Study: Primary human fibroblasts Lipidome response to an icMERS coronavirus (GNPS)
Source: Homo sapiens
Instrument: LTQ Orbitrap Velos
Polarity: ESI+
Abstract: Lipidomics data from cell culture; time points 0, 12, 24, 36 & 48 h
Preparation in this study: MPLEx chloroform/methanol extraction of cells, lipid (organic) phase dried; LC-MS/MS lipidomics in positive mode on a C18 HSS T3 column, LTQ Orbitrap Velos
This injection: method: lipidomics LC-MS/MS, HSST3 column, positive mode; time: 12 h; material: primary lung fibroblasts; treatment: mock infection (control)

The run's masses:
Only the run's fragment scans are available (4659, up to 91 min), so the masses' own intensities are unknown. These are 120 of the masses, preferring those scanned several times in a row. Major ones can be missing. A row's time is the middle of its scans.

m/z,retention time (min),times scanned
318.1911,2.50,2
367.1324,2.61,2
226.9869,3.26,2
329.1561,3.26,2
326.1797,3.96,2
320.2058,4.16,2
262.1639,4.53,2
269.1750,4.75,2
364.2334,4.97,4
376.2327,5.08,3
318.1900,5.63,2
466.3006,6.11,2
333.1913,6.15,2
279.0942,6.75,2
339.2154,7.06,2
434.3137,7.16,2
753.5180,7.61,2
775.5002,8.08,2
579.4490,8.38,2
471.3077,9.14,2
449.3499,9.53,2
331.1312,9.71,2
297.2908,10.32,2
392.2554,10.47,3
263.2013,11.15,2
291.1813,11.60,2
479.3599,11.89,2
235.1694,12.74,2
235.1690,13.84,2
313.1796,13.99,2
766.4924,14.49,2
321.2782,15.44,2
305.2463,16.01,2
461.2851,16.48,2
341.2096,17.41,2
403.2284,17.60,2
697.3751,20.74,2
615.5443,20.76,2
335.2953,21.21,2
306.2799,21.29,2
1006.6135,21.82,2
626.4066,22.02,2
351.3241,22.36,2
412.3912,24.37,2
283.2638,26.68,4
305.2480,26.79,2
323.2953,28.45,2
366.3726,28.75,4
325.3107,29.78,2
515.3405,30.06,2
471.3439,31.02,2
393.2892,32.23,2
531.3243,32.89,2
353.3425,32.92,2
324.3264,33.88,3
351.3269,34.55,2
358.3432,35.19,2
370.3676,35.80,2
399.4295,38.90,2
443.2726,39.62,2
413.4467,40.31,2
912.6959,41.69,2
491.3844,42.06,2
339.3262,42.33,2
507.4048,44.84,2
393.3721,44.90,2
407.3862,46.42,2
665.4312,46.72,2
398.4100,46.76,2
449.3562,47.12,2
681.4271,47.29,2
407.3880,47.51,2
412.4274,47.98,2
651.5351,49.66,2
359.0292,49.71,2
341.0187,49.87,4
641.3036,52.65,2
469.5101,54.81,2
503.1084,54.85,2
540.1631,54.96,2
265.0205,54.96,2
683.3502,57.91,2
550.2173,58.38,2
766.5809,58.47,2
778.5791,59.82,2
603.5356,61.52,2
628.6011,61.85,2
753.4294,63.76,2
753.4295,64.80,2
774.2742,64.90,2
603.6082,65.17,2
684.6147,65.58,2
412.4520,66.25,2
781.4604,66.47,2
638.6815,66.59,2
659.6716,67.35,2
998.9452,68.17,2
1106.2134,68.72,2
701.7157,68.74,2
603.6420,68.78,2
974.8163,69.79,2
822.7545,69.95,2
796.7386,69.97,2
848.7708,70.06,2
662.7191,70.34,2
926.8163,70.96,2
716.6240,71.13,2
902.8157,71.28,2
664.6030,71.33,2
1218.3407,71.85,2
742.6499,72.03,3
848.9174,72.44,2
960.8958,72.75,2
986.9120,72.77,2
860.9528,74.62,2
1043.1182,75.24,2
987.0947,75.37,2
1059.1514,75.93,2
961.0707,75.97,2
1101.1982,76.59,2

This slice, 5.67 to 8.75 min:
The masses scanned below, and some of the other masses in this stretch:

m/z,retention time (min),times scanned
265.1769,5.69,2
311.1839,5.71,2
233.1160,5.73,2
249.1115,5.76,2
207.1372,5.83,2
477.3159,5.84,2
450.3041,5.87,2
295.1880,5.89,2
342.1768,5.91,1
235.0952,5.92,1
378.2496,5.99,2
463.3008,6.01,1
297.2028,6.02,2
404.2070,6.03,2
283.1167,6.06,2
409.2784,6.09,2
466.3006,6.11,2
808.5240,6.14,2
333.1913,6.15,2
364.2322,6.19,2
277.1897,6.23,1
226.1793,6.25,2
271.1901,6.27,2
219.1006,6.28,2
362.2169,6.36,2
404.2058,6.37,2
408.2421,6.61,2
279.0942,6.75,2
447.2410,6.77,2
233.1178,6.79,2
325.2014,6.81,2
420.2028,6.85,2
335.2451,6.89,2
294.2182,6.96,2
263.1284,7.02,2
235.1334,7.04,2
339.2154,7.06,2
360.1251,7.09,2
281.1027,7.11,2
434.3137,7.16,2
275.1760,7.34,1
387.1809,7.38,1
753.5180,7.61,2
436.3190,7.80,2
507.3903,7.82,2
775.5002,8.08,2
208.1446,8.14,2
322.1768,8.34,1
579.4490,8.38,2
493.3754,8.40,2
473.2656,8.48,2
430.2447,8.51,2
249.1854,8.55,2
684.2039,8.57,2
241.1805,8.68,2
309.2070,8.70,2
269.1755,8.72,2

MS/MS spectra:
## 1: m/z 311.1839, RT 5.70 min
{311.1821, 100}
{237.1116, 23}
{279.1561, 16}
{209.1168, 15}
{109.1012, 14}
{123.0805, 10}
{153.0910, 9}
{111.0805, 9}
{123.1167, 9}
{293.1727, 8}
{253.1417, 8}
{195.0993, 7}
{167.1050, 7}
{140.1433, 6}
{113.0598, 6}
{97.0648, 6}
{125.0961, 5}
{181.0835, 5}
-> Mass differences fit H2O to 293.1727, CH4O to 279.1561. By mass alone: 140.1433 C9H18N+, 123.1167 C9H15+, 109.1012 C8H13+.

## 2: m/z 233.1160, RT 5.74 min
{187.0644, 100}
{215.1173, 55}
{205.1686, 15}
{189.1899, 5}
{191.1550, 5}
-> Ion formula C14H17O3+; adduct and structure open. A better scan would help confirm this. Much of the strong signal is not assigned to this ion.

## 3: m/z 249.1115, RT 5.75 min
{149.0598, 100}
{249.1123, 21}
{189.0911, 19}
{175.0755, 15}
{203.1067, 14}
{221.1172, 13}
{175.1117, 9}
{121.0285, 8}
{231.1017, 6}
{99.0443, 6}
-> Ion formula C14H17O4+; adduct and structure open. Confidence 1.00.
Fragment ions:
- 99.0443 = C5H7O2+
- 121.0285 = C7H5O2+
- 149.0598 = C9H9O2+
- 175.0755 = C11H11O2+ loss of C3H6O2
- 175.1117 = C12H15O+ loss of C2H2O3
- 189.0911 = C12H13O2+ loss of C2H4O2
- 203.1067 = C13H15O2+ loss of CH2O2
- 221.1172 = C13H17O3+ loss of CO
- 231.1017 = C14H15O3+ loss of H2O
- 249.1123 = C14H17O4+ (precursor)

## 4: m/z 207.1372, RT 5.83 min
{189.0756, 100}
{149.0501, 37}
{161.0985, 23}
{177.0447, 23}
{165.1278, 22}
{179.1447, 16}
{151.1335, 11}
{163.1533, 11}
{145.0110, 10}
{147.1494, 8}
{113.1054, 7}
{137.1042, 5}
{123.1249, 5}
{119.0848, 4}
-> Ion formula C13H19O2+; adduct and structure open. A better scan would help confirm this. Much of the strong signal is not assigned to this ion.

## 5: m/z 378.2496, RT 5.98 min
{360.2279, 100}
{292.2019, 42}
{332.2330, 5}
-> Tentative composition C18H36NO7+. This spectrum alone may not be enough to confirm it.

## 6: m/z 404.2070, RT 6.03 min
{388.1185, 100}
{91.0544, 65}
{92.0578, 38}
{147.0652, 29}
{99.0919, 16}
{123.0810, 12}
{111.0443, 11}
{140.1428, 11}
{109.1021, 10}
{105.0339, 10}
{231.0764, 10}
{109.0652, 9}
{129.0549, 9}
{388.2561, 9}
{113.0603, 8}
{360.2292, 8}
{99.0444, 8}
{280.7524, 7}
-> Ion formula C22H30NO6+; adduct and structure open. A better scan would help confirm this.

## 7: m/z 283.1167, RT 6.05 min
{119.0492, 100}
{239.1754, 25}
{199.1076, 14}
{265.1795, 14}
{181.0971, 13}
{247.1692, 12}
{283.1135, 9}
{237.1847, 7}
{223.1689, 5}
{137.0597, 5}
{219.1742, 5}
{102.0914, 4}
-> Ion C14H19O6+, likely [M+H]+ of C14H18O6; structure open. Confidence 0.80.
Fragment ions:
- 119.0492 = C8H7O+
- 137.0597 = C8H9O2+

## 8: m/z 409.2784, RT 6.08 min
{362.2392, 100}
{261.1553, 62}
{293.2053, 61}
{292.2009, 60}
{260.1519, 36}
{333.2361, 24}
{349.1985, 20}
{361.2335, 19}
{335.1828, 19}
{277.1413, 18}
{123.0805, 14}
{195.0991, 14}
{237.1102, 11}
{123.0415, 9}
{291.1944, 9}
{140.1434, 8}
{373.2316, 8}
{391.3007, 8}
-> By mass alone: 140.1434 C9H18N+.

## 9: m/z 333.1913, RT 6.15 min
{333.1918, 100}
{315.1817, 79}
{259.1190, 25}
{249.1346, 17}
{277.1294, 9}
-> Ion C17H25N4O3+, likely [M+H]+ of C17H24N4O3; structure open. Confidence 0.99.
Structure candidates for C17H24N4O3 [M+H]+, most likely first:
- CN(C)c1cc2c(cc1NC(=O)C(C)(C)C)n(C)c(=O)c(=O)n2C: 0.13
- CC(C)c1cnc2c(c1NC(=O)C(C)(C)C)c(=O)n(C)c(=O)n2C: 0.07
- CCCc1cnc2c(c1NC(=O)C(C)(C)C)c(=O)n(C)c(=O)n2C: 0.05
- other: 0.75
Fragment ions:
- 249.1346 = C12H17N4O2+ loss of C5H8O
- 259.1190 = C13H15N4O2+ loss of C4H10O
- 277.1294 = C13H17N4O3+ loss of C4H8
- 315.1817 = C17H23N4O2+ loss of H2O
- 333.1918 = C17H25N4O3+ (precursor)

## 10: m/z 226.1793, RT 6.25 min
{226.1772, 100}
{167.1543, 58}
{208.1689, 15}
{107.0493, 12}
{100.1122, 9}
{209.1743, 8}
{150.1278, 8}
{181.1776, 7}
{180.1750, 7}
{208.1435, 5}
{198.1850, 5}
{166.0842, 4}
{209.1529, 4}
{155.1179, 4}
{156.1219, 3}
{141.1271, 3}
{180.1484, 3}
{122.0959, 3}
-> Ion C13H24NO2+, likely [M+H]+ of C13H23NO2; structure open.

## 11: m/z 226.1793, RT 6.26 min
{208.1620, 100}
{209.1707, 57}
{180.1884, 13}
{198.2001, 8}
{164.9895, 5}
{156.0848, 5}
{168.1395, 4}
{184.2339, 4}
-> Tentative composition C13H24NO2+. A better scan would help confirm this. Much of the strong signal is not assigned to this ion.

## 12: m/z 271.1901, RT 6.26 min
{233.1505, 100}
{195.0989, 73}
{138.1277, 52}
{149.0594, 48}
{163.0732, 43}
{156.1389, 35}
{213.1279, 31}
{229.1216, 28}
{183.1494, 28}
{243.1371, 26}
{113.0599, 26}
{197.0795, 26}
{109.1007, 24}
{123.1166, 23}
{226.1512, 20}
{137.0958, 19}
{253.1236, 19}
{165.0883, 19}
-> Tentative composition C15H27O4+. This spectrum alone may not be enough to confirm it.

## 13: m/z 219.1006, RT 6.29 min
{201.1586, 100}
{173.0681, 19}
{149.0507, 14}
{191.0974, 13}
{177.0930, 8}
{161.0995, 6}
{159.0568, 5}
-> Ion formula C13H15O3+; adduct and structure open. A better scan would help confirm this. Much of the strong signal is not assigned to this ion.

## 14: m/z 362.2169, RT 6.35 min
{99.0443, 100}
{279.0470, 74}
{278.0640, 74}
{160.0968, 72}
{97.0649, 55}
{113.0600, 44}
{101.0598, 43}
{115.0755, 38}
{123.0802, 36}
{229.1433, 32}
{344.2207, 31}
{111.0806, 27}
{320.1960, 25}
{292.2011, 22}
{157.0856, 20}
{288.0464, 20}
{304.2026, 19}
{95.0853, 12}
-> Ion formula C17H32NO7+; adduct and structure open. A better scan would help confirm this. Confidence 0.92.
Fragment ions:
- 95.0853 = C7H11+
- 97.0649 = C6H9O+
- 99.0443 = C5H7O2+
- 101.0598 = C5H9O2+
- 111.0806 = C7H11O+
- 113.0600 = C6H9O2+
- 115.0755 = C6H11O2+
- 123.0802 = C8H11O+
- 157.0856 = C8H13O3+
- 160.0968 = C7H14NO3+
- 229.1433 = C12H21O4+

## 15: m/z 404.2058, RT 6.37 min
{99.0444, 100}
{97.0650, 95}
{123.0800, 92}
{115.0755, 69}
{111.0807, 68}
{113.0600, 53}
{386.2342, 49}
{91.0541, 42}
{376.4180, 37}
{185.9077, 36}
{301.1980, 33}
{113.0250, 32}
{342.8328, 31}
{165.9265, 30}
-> Tentative composition C22H30NO6+. A better scan would help confirm this. Confidence 0.86.
Fragment ions:
- 91.0541 = C7H7+
- 97.0650 = C6H9O+
- 99.0444 = C5H7O2+
- 111.0807 = C7H11O+
- 113.0600 = C6H9O2+
- 115.0755 = C6H11O2+
- 123.0800 = C8H11O+

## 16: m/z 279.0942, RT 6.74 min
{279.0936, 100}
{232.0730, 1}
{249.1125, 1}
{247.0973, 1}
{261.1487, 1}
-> Tentative composition C18H16OP+. A better scan would help confirm this.

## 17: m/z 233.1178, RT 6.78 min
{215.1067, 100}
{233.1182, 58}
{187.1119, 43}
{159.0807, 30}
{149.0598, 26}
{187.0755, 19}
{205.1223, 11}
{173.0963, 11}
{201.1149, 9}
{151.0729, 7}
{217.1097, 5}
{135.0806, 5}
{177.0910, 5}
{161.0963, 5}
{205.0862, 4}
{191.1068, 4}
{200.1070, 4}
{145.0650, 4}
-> Ion formula C14H17O3+; adduct and structure open. Confidence 0.99.
Fragment ions:
- 135.0806 = C9H11O+ loss of C5H6O2
- 145.0650 = C10H9O+ loss of C4H8O2
- 149.0598 = C9H9O2+ loss of C5H8O
- 159.0807 = C11H11O+ loss of C3H6O2
- 161.0963 = C11H13O+ loss of C3H4O2
- 173.0963 = C12H13O+ loss of C2H4O2
- 177.0910 = C11H13O2+ loss of C3H4O
- 187.0755 = C12H11O2+ loss of C2H6O
- 187.1119 = C13H15O+ loss of CH2O2
- 191.1068 = C12H15O2+ loss of C2H2O
- 205.0862 = C12H13O3+ loss of C2H4
- 205.1223 = C13H17O2+ loss of CO
- 215.1067 = C14H15O2+ loss of H2O
- 233.1182 = C14H17O3+ (precursor)

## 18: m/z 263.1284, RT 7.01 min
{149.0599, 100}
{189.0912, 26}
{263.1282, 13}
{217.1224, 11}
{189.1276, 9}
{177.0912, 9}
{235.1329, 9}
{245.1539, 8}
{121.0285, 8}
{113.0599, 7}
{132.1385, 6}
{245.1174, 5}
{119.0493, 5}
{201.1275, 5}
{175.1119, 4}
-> Ion formula C15H19O4+; adduct and structure open. Confidence 1.00.
Fragment ions:
- 113.0599 = C6H9O2+
- 119.0493 = C8H7O+
- 121.0285 = C7H5O2+
- 149.0599 = C9H9O2+
- 175.1119 = C12H15O+ loss of C3H4O3
- 177.0912 = C11H13O2+ loss of C4H6O2
- 189.0912 = C12H13O2+ loss of C3H6O2
- 189.1276 = C13H17O+ loss of C2H2O3
- 201.1275 = C14H17O+ loss of CH2O3
- 217.1224 = C14H17O2+ loss of CH2O2
- 235.1329 = C14H19O3+ loss of CO
- 245.1174 = C15H17O3+ loss of H2O
- 263.1282 = C15H19O4+ (precursor)

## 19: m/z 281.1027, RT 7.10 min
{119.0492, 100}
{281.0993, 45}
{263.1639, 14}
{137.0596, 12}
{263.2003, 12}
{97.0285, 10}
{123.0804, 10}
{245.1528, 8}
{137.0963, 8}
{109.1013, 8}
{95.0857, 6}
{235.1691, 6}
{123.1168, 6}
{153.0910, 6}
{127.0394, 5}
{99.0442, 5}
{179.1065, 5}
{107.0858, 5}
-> Ion formula C14H17O6+; adduct and structure open. Confidence 0.95.
Fragment ions:
- 95.0857 = C7H11+
- 97.0285 = C5H5O2+
- 99.0442 = C5H7O2+
- 107.0858 = C8H11+
- 109.1013 = C8H13+
- 119.0492 = C8H7O+
- 123.0804 = C8H11O+
- 127.0394 = C6H7O3+
- 137.0596 = C8H9O2+
- 137.0963 = C9H13O+
- 153.0910 = C9H13O2+
- 179.1065 = C11H15O2+
- 281.0993 = C14H17O6+ (precursor)

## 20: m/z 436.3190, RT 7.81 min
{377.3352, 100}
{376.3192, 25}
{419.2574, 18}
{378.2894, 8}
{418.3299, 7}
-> Tentative composition C27H43NNaO2+. Much of the strong signal is not assigned to this ion.

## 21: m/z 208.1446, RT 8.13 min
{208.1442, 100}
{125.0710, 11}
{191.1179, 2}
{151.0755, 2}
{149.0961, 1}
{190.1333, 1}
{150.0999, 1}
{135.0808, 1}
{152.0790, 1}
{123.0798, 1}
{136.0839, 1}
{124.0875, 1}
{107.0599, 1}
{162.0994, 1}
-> Ion C11H18N3O+, likely [M+H]+ of C11H17N3O; structure open. Confidence 0.91.
Fragment ions:
- 107.0599 = C6H7N2+
- 123.0798 = C8H11O+ loss of C3H7N3
- 124.0875 = C6H10N3+ loss of C5H8O
- 125.0710 = C6H9N2O+ loss of C5H9N
- 135.0808 = C9H11O+ loss of C2H7N3
- 149.0961 = C10H13O+ loss of CH5N3
- 190.1333 = C11H16N3+ loss of H2O
- 191.1179 = C11H15N2O+ loss of NH3
- 208.1442 = C11H18N3O+ (precursor)

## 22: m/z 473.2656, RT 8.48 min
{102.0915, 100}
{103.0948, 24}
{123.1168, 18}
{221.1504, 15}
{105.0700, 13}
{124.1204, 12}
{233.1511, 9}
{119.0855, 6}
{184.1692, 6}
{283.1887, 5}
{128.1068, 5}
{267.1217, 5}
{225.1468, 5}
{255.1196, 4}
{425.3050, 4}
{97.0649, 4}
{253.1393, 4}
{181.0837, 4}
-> By mass alone: 123.1168 C9H15+, 119.0855 C9H11+, 105.0700 C8H9+.

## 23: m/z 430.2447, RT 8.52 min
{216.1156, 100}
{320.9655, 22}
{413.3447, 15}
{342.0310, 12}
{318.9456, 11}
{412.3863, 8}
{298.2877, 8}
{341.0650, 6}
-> Tentative composition C22H32N5O4+. Confidence 0.59.
Fragment ions:
- 216.1156 = C14H16O2+•

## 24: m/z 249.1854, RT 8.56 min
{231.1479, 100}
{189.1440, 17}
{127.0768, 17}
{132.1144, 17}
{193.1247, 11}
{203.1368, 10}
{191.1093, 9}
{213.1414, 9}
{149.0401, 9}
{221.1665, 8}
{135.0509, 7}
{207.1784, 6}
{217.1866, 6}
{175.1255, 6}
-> Ion formula C16H25O2+; adduct and structure open. A better scan would help confirm this. Much of the strong signal is not assigned to this ion.

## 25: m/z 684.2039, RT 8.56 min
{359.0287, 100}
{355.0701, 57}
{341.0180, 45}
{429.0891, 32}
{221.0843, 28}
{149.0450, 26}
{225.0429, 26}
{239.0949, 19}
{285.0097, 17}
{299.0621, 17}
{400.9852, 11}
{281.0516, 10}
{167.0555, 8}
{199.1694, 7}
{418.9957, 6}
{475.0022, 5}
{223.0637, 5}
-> Likely siloxane background ion. Confidence 0.95.

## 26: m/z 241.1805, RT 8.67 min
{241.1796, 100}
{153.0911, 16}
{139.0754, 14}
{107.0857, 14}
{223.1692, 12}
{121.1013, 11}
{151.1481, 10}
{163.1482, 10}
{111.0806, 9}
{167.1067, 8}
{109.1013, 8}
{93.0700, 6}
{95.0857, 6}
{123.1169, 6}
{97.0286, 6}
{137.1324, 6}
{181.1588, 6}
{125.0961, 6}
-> Ion formula C14H25O3+; adduct and structure open. Confidence 1.00.
Fragment ions:
- 93.0700 = C7H9+
- 95.0857 = C7H11+
- 97.0286 = C5H5O2+
- 107.0857 = C8H11+
- 109.1013 = C8H13+
- 111.0806 = C7H11O+
- 121.1013 = C9H13+
- 123.1169 = C9H15+
- 125.0961 = C8H13O+
- 137.1324 = C10H17+
- 139.0754 = C8H11O2+
- 151.1481 = C11H19+ loss of C3H6O3
- 153.0911 = C9H13O2+ loss of C5H12O
- 163.1482 = C12H19+ loss of C2H6O3
- 167.1067 = C10H15O2+ loss of C4H10O
- 181.1588 = C12H21O+ loss of C2H4O2
- 223.1692 = C14H23O2+ loss of H2O
- 241.1796 = C14H25O3+ (precursor)

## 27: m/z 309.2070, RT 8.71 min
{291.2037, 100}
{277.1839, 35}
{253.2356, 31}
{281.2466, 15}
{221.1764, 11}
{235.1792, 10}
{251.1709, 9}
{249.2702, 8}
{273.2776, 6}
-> Tentative composition C18H29O4+. A better scan would help confirm this. Much of the strong signal is not assigned to this ion.

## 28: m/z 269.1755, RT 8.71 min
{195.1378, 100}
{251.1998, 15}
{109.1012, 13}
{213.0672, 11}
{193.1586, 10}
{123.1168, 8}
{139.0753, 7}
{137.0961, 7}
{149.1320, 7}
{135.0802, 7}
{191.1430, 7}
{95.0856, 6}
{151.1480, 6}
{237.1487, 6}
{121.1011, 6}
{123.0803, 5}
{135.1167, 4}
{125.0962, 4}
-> Ion C15H25O4+, likely [M+H]+ of C15H24O4; structure open. Confidence 0.88.
Fragment ions:
- 95.0856 = C7H11+
- 109.1012 = C8H13+
- 121.1011 = C9H13+
- 123.0803 = C8H11O+
- 123.1168 = C9H15+
- 125.0962 = C8H13O+
- 135.0802 = C9H11O+
- 135.1167 = C10H15+
- 137.0961 = C9H13O+
- 139.0753 = C8H11O2+
- 149.1320 = C11H17+
- 151.1480 = C11H19+
- 191.1430 = C13H19O+ loss of C2H6O3
- 193.1586 = C13H21O+ loss of C2H4O3
- 195.1378 = C12H19O2+ loss of C3H6O2
- 237.1487 = C14H21O3+ loss of CH4O

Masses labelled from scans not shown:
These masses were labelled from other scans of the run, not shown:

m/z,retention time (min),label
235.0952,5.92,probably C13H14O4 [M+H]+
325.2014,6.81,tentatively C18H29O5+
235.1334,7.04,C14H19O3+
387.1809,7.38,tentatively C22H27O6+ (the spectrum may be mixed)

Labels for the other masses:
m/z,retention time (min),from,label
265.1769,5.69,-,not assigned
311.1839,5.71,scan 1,not assigned
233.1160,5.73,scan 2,probably C14H17O3+ (the spectrum may be mixed)
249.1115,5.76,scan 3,C14H17O4+
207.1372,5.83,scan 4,probably C13H19O2+ (the spectrum may be mixed)
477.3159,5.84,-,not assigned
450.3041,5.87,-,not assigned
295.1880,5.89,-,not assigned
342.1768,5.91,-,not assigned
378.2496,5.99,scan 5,tentatively C18H36NO7+
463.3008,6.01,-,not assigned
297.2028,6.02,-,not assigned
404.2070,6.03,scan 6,probably C22H30NO6+
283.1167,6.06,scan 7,probably C14H18O6 [M+H]+
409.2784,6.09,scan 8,not assigned
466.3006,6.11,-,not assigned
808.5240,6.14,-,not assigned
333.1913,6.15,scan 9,probably C17H24N4O3 [M+H]+
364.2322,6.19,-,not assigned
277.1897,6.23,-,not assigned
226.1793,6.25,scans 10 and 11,probably C13H23NO2 [M+H]+
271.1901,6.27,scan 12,tentatively C15H27O4+
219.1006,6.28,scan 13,probably C13H15O3+ (the spectrum may be mixed)
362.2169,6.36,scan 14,probably C17H32NO7+
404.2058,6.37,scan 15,tentatively C22H30NO6+
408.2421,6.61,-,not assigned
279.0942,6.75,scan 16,tentatively C18H16OP+
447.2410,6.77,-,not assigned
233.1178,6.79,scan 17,C14H17O3+
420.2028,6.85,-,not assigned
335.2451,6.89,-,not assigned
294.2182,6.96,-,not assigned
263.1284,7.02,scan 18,C15H19O4+
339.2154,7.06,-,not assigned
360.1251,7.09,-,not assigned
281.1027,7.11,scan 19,C14H17O6+
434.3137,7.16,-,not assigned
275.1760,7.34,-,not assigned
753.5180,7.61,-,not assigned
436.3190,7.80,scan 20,tentatively C27H43NNaO2+ (the spectrum may be mixed)
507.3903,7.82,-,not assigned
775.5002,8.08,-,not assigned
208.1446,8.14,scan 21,probably C11H17N3O [M+H]+
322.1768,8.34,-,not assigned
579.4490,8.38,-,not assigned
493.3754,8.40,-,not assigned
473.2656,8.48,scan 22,not assigned
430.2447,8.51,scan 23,tentatively C22H32N5O4+
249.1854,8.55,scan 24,probably C16H25O2+ (the spectrum may be mixed)
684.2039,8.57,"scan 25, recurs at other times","probably a siloxane background ion (perhaps background, or a peak's tail)"
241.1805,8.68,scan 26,C14H25O3+
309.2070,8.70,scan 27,tentatively C18H29O4+ (the spectrum may be mixed)
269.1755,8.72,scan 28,probably C15H24O4 [M+H]+